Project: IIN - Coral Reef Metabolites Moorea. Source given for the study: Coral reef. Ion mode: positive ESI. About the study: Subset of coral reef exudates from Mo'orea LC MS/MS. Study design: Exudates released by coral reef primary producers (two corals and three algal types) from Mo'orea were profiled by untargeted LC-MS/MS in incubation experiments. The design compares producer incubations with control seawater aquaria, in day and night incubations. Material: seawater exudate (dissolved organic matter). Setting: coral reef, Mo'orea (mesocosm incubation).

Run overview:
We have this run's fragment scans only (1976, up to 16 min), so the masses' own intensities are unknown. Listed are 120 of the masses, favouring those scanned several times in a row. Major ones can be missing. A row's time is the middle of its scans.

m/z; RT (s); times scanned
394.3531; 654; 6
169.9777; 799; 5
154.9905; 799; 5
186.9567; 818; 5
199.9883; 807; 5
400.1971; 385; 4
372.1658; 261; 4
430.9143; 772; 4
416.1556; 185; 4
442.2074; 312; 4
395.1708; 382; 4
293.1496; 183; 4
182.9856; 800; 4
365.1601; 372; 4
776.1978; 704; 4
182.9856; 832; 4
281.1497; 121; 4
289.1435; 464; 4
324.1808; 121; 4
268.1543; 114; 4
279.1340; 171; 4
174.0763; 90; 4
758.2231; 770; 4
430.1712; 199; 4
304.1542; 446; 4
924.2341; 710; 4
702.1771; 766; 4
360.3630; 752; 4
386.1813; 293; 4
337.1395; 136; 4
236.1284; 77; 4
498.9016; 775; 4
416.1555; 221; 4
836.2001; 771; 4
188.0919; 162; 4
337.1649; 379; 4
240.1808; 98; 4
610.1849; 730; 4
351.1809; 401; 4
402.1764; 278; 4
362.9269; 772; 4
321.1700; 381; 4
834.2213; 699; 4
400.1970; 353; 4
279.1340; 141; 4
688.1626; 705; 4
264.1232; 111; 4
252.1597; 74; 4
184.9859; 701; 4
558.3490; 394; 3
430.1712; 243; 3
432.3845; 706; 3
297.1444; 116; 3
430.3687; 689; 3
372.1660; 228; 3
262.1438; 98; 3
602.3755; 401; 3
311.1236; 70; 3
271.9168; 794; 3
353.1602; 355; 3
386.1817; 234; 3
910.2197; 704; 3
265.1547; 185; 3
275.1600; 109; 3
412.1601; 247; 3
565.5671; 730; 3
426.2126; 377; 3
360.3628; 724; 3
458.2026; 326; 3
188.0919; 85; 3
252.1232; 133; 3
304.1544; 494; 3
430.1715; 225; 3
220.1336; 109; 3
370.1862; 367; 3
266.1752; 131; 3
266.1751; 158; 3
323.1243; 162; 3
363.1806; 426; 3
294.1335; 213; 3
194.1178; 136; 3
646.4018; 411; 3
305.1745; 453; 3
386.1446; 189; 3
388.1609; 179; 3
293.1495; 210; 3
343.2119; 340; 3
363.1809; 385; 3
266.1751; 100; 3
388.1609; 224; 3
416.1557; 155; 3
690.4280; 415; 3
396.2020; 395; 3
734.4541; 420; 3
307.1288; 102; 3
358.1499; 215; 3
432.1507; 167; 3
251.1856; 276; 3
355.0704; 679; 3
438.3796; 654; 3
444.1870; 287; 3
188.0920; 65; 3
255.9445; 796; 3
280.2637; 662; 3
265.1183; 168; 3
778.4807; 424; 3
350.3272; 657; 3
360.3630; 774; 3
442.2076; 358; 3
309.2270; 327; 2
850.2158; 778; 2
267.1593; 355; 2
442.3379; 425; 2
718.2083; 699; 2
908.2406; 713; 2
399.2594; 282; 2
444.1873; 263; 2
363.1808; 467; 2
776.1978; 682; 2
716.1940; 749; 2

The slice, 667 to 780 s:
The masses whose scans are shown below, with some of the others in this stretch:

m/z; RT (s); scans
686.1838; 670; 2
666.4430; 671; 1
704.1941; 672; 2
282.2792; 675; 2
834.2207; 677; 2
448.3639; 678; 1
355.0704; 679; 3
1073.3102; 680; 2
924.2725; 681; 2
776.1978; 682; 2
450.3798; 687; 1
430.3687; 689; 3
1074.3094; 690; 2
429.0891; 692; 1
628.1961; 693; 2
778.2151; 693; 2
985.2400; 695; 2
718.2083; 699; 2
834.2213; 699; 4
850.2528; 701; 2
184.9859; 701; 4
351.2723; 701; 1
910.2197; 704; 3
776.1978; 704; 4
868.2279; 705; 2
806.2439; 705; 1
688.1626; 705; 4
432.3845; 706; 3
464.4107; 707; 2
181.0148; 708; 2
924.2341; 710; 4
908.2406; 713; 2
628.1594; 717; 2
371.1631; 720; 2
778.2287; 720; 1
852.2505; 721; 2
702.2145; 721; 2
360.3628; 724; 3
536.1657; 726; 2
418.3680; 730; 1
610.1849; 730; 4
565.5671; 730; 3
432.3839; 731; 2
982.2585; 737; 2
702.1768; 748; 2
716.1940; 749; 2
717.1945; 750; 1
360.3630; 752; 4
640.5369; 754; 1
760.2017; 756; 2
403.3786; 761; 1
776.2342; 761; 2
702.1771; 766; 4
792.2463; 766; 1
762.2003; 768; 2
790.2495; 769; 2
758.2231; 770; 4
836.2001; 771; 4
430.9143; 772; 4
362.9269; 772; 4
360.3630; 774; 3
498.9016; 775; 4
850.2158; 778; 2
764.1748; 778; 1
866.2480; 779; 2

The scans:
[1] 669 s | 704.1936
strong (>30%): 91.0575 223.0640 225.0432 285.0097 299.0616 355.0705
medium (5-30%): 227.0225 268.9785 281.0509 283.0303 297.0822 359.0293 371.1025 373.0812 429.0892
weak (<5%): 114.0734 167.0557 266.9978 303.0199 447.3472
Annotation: Reads as siloxane background ion. Estimated probability 0.95.

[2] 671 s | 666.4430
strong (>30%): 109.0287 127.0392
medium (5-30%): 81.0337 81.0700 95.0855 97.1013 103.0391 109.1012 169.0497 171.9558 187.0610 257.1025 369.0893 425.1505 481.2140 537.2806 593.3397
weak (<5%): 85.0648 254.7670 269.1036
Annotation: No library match. Formula: undetermined. Small ions: 127.0392 C6H7O3+, 109.1012 C8H13+, 109.0287 C6H5O2+, 103.0391 C4H7O3+, 97.1013 C7H13+, 95.0855 C7H11+, 81.0700 C6H9+, 81.0337 C5H5O+.

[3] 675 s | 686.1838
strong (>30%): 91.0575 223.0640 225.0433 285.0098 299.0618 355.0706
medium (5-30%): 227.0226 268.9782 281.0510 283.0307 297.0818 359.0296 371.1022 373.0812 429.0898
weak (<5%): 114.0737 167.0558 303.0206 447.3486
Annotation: Reads as siloxane background ion. Estimated probability 0.95.

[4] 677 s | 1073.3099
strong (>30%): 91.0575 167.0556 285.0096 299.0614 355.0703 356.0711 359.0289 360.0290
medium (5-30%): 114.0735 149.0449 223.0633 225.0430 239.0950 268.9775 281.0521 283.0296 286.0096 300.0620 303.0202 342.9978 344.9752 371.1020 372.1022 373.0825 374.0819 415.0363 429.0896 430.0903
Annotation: Reads as siloxane background ion. Estimated probability 0.95.

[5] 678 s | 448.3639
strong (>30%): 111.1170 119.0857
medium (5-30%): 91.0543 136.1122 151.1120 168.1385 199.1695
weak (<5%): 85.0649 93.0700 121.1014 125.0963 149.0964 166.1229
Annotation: Tentative composition C24H50NO6+. This ion alone may not settle the call. Estimated probability 0.81.
Peak assignments:
199.1695: C12H23O2+
168.1385: C10H18NO+
166.1229: C10H16NO+
151.1120: C10H15O+
136.1122: C9H14N+
125.0963: C8H13O+
119.0857: C9H11+
111.1170: C8H15+
93.0700: C7H9+
91.0543: C7H7+

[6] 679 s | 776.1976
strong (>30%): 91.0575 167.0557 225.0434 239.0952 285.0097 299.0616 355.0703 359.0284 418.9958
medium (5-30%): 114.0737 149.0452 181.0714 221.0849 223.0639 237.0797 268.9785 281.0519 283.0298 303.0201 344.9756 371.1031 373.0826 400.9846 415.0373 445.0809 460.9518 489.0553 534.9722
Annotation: Reads as siloxane background ion. Estimated probability 0.95.

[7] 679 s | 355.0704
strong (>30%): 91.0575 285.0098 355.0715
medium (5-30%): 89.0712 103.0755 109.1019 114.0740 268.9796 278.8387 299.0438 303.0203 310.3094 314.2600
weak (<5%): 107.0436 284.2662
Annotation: Reads as siloxane background ion. Estimated probability 0.95.

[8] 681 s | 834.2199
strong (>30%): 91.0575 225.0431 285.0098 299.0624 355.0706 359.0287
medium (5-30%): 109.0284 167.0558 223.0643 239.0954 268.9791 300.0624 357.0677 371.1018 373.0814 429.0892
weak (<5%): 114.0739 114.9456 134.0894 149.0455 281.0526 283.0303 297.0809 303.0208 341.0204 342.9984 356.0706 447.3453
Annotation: Reads as siloxane background ion. Estimated probability 0.95.

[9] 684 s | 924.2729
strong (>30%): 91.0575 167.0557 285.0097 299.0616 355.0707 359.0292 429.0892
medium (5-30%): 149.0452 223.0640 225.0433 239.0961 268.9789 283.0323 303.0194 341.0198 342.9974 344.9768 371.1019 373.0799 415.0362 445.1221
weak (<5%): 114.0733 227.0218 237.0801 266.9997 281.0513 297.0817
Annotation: Reads as siloxane background ion. Estimated probability 0.95.

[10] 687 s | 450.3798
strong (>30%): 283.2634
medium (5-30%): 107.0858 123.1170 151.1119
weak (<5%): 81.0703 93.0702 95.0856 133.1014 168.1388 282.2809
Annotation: C24H52NO6+; most likely C24H48O6 as [M+NH4]+. No structure assigned. Some main peaks are unassigned, so the spectrum may be mixed.

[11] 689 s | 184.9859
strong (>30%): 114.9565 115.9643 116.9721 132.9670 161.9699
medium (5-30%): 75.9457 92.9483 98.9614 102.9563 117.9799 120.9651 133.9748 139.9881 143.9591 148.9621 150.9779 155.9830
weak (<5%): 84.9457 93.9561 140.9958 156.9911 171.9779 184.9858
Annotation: Reads as inorganic or metal-containing ion. Estimated probability 0.80.

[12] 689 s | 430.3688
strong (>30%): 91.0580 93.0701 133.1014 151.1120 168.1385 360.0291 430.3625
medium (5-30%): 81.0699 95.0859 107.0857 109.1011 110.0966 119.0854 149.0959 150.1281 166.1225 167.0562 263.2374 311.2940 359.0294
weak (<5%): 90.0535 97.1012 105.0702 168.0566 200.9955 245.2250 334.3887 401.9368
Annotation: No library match. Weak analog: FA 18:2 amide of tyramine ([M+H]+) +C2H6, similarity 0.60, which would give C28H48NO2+. Formula candidates: C28H48NO2+ 0.50. Small ions: 168.1385 C10H18NO+, 151.1120 C10H15O+, 150.1281 C10H16N+, 133.1014 C10H13+, 119.0854 C9H11+, 110.0966 C7H12N+, 109.1011 C8H13+, 107.0857 C8H11+, 95.0859 C7H11+, 93.0701 C7H9+, 81.0699 C6H9+.

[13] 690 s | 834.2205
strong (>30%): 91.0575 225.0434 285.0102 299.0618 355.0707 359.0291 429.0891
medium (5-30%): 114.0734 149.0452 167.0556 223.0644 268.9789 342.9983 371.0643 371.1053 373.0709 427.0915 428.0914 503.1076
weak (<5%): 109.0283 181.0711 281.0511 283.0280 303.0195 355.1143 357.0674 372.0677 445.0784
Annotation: Reads as siloxane background ion. Estimated probability 0.95.

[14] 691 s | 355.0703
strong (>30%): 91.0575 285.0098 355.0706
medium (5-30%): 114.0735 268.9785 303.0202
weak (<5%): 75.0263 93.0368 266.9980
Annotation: Reads as siloxane background ion. Estimated probability 0.95.

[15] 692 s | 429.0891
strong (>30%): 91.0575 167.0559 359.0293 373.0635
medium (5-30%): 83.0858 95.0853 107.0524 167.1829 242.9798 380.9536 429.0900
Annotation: Reads as siloxane background ion. Estimated probability 0.95.

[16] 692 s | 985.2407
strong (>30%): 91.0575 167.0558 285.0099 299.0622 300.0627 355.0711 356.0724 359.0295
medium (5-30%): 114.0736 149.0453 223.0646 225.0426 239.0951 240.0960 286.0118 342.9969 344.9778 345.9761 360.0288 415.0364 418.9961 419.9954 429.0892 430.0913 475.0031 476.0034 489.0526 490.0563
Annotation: Reads as siloxane background ion. Estimated probability 0.95.

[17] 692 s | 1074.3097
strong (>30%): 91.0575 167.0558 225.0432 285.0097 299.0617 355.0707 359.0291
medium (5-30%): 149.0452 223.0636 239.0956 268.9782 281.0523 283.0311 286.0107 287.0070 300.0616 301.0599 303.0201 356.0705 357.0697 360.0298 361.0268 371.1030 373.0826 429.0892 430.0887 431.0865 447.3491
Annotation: Reads as siloxane background ion. Estimated probability 0.95.

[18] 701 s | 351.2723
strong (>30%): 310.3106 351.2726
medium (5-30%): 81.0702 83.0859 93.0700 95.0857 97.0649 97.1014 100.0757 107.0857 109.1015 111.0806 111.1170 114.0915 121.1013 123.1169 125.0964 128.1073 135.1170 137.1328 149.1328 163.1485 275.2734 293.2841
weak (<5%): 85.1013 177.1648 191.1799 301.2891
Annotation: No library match. Formula: undetermined. Small ions: 163.1485 C12H19+, 149.1328 C11H17+, 137.1328 C10H17+, 135.1170 C10H15+, 128.1073 C7H14NO+, 125.0964 C8H13O+, 123.1169 C9H15+, 121.1013 C9H13+, 114.0915 C6H12NO+, 111.1170 C8H15+, 111.0806 C7H11O+, 109.1015 C8H13+, 107.0857 C8H11+, 100.0757 C5H10NO+, 97.1014 C7H13+, 97.0649 C6H9O+, 95.0857 C7H11+, 93.0700 C7H9+, 85.1013 C6H13+, 83.0859 C6H11+, 81.0702 C6H9+.

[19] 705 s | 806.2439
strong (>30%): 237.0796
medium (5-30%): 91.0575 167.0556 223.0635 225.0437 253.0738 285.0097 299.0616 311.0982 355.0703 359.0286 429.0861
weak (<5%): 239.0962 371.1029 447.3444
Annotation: Reads as siloxane background ion. Estimated probability 0.95.

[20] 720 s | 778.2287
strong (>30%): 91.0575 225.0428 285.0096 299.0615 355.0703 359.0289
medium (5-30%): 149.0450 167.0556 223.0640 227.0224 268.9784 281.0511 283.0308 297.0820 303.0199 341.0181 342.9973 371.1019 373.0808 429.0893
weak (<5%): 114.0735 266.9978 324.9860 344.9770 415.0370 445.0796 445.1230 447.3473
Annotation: Reads as siloxane background ion. Estimated probability 0.95.

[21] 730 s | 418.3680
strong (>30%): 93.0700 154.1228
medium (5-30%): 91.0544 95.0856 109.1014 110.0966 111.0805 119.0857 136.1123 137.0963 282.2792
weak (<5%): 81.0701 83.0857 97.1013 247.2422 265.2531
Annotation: Tentative composition C27H48NO2+. Estimated probability 0.60.
Peak assignments:
282.2792: C18H36NO+ (loss of C9H12O)
154.1228: C9H16NO+
137.0963: C9H13O+
136.1123: C9H14N+
119.0857: C9H11+
111.0805: C7H11O+
110.0966: C7H12N+
109.1014: C8H13+
95.0856: C7H11+
93.0700: C7H9+
91.0544: C7H7+

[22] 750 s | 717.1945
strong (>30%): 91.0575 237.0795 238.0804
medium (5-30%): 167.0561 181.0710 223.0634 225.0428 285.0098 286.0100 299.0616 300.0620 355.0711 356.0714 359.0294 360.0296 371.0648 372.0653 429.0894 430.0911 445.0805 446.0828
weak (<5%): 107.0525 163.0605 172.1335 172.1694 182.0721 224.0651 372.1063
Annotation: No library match. Formula candidates: C37H37N2O9S2+ 0.14.

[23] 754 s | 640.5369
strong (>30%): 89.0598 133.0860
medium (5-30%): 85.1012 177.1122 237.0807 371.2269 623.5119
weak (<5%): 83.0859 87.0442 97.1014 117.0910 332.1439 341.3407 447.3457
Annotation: Tentatively CCCCCCCCCCCCCCCCCCOCCOCCOCCOCCOCCOCCOCCOCCO or a related isomer (C34H70O9, [M+NH4]+). Estimated probability 0.62. Likely class: Organooxygen compounds.
Peak assignments:
623.5119: C34H71O9+ (loss of NH3)
371.2269: C16H35O9+
97.1014: C7H13+
87.0442: C4H7O2+
85.1012: C6H13+

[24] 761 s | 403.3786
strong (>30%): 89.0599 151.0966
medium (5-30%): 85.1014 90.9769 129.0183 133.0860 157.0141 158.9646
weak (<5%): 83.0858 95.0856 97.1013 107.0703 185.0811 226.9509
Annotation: Tentatively 2-[2-(2-octadecoxyethoxy)ethoxy]ethanol, CCCCCCCCCCCCCCCCCCOCCOCCOCCO or a related isomer (C24H50O4, [M+H]+). Estimated probability 0.57. Likely class: Organooxygen compounds.
Peak assignments:
151.0966: C6H15O4+
85.1014: C6H13+

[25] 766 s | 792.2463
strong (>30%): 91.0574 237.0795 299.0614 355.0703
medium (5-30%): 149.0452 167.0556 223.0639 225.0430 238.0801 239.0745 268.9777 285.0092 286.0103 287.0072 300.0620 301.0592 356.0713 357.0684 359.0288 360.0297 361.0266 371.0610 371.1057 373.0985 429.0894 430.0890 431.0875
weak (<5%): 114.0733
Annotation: Reads as siloxane background ion. Estimated probability 0.95.

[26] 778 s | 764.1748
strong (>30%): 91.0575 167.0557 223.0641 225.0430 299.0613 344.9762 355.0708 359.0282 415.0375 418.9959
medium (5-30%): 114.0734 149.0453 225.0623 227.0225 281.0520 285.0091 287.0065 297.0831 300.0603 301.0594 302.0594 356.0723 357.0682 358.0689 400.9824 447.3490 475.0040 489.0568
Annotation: Reads as siloxane background ion. Estimated probability 0.95.

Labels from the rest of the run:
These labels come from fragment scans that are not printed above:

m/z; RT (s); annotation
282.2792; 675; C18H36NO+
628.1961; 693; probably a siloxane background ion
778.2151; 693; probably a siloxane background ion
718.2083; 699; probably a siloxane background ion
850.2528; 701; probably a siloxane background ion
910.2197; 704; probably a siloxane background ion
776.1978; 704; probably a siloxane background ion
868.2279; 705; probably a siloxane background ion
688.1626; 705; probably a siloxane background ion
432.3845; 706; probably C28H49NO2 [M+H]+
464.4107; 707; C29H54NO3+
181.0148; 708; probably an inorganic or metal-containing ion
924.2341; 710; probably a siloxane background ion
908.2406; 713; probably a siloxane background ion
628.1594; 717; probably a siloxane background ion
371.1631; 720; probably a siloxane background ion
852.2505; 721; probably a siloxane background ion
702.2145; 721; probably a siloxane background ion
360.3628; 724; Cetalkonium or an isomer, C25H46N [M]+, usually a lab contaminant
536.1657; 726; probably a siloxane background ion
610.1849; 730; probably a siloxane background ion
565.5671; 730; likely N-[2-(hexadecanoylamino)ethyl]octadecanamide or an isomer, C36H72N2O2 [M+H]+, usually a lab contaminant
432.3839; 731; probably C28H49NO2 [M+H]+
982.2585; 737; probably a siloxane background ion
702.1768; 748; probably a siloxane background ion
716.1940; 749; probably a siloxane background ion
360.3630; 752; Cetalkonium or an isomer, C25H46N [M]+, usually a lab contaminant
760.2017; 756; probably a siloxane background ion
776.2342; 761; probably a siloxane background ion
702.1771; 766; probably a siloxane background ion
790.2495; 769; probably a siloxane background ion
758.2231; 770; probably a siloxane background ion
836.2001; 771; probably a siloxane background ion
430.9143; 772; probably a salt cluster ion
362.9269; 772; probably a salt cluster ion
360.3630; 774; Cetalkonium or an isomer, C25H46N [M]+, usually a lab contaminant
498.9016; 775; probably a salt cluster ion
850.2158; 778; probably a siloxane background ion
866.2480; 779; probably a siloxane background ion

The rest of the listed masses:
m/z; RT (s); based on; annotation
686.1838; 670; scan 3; probably a siloxane background ion
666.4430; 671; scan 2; unassigned
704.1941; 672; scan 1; probably a siloxane background ion
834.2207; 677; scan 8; probably a siloxane background ion
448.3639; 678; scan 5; tentatively C24H50NO6+
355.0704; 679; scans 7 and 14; probably a siloxane background ion
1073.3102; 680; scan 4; probably a siloxane background ion
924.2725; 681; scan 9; probably a siloxane background ion
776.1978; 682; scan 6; probably a siloxane background ion
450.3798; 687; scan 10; probably C24H48O6 [M+NH4]+ (the spectrum may be mixed)
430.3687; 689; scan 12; unassigned
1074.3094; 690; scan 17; probably a siloxane background ion
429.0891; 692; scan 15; probably a siloxane background ion
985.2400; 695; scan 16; probably a siloxane background ion
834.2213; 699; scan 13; probably a siloxane background ion
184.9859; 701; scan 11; probably an inorganic or metal-containing ion
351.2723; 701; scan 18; unassigned
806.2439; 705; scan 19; probably a siloxane background ion
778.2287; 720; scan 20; probably a siloxane background ion
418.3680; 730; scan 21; tentatively C27H48NO2+
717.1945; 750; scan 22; unassigned
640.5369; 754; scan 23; tentatively CCCCCCCCCCCCCCCCCCOCCOCCOCCOCCOCCOCCOCCOCCO or an isomer, C34H70O9 [M+NH4]+, usually a lab contaminant
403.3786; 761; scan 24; tentatively 2-[2-(2-octadecoxyethoxy)ethoxy]ethanol or an isomer, C24H50O4 [M+H]+, usually a lab contaminant
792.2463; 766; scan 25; probably a siloxane background ion
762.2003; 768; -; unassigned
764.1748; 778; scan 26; probably a siloxane background ion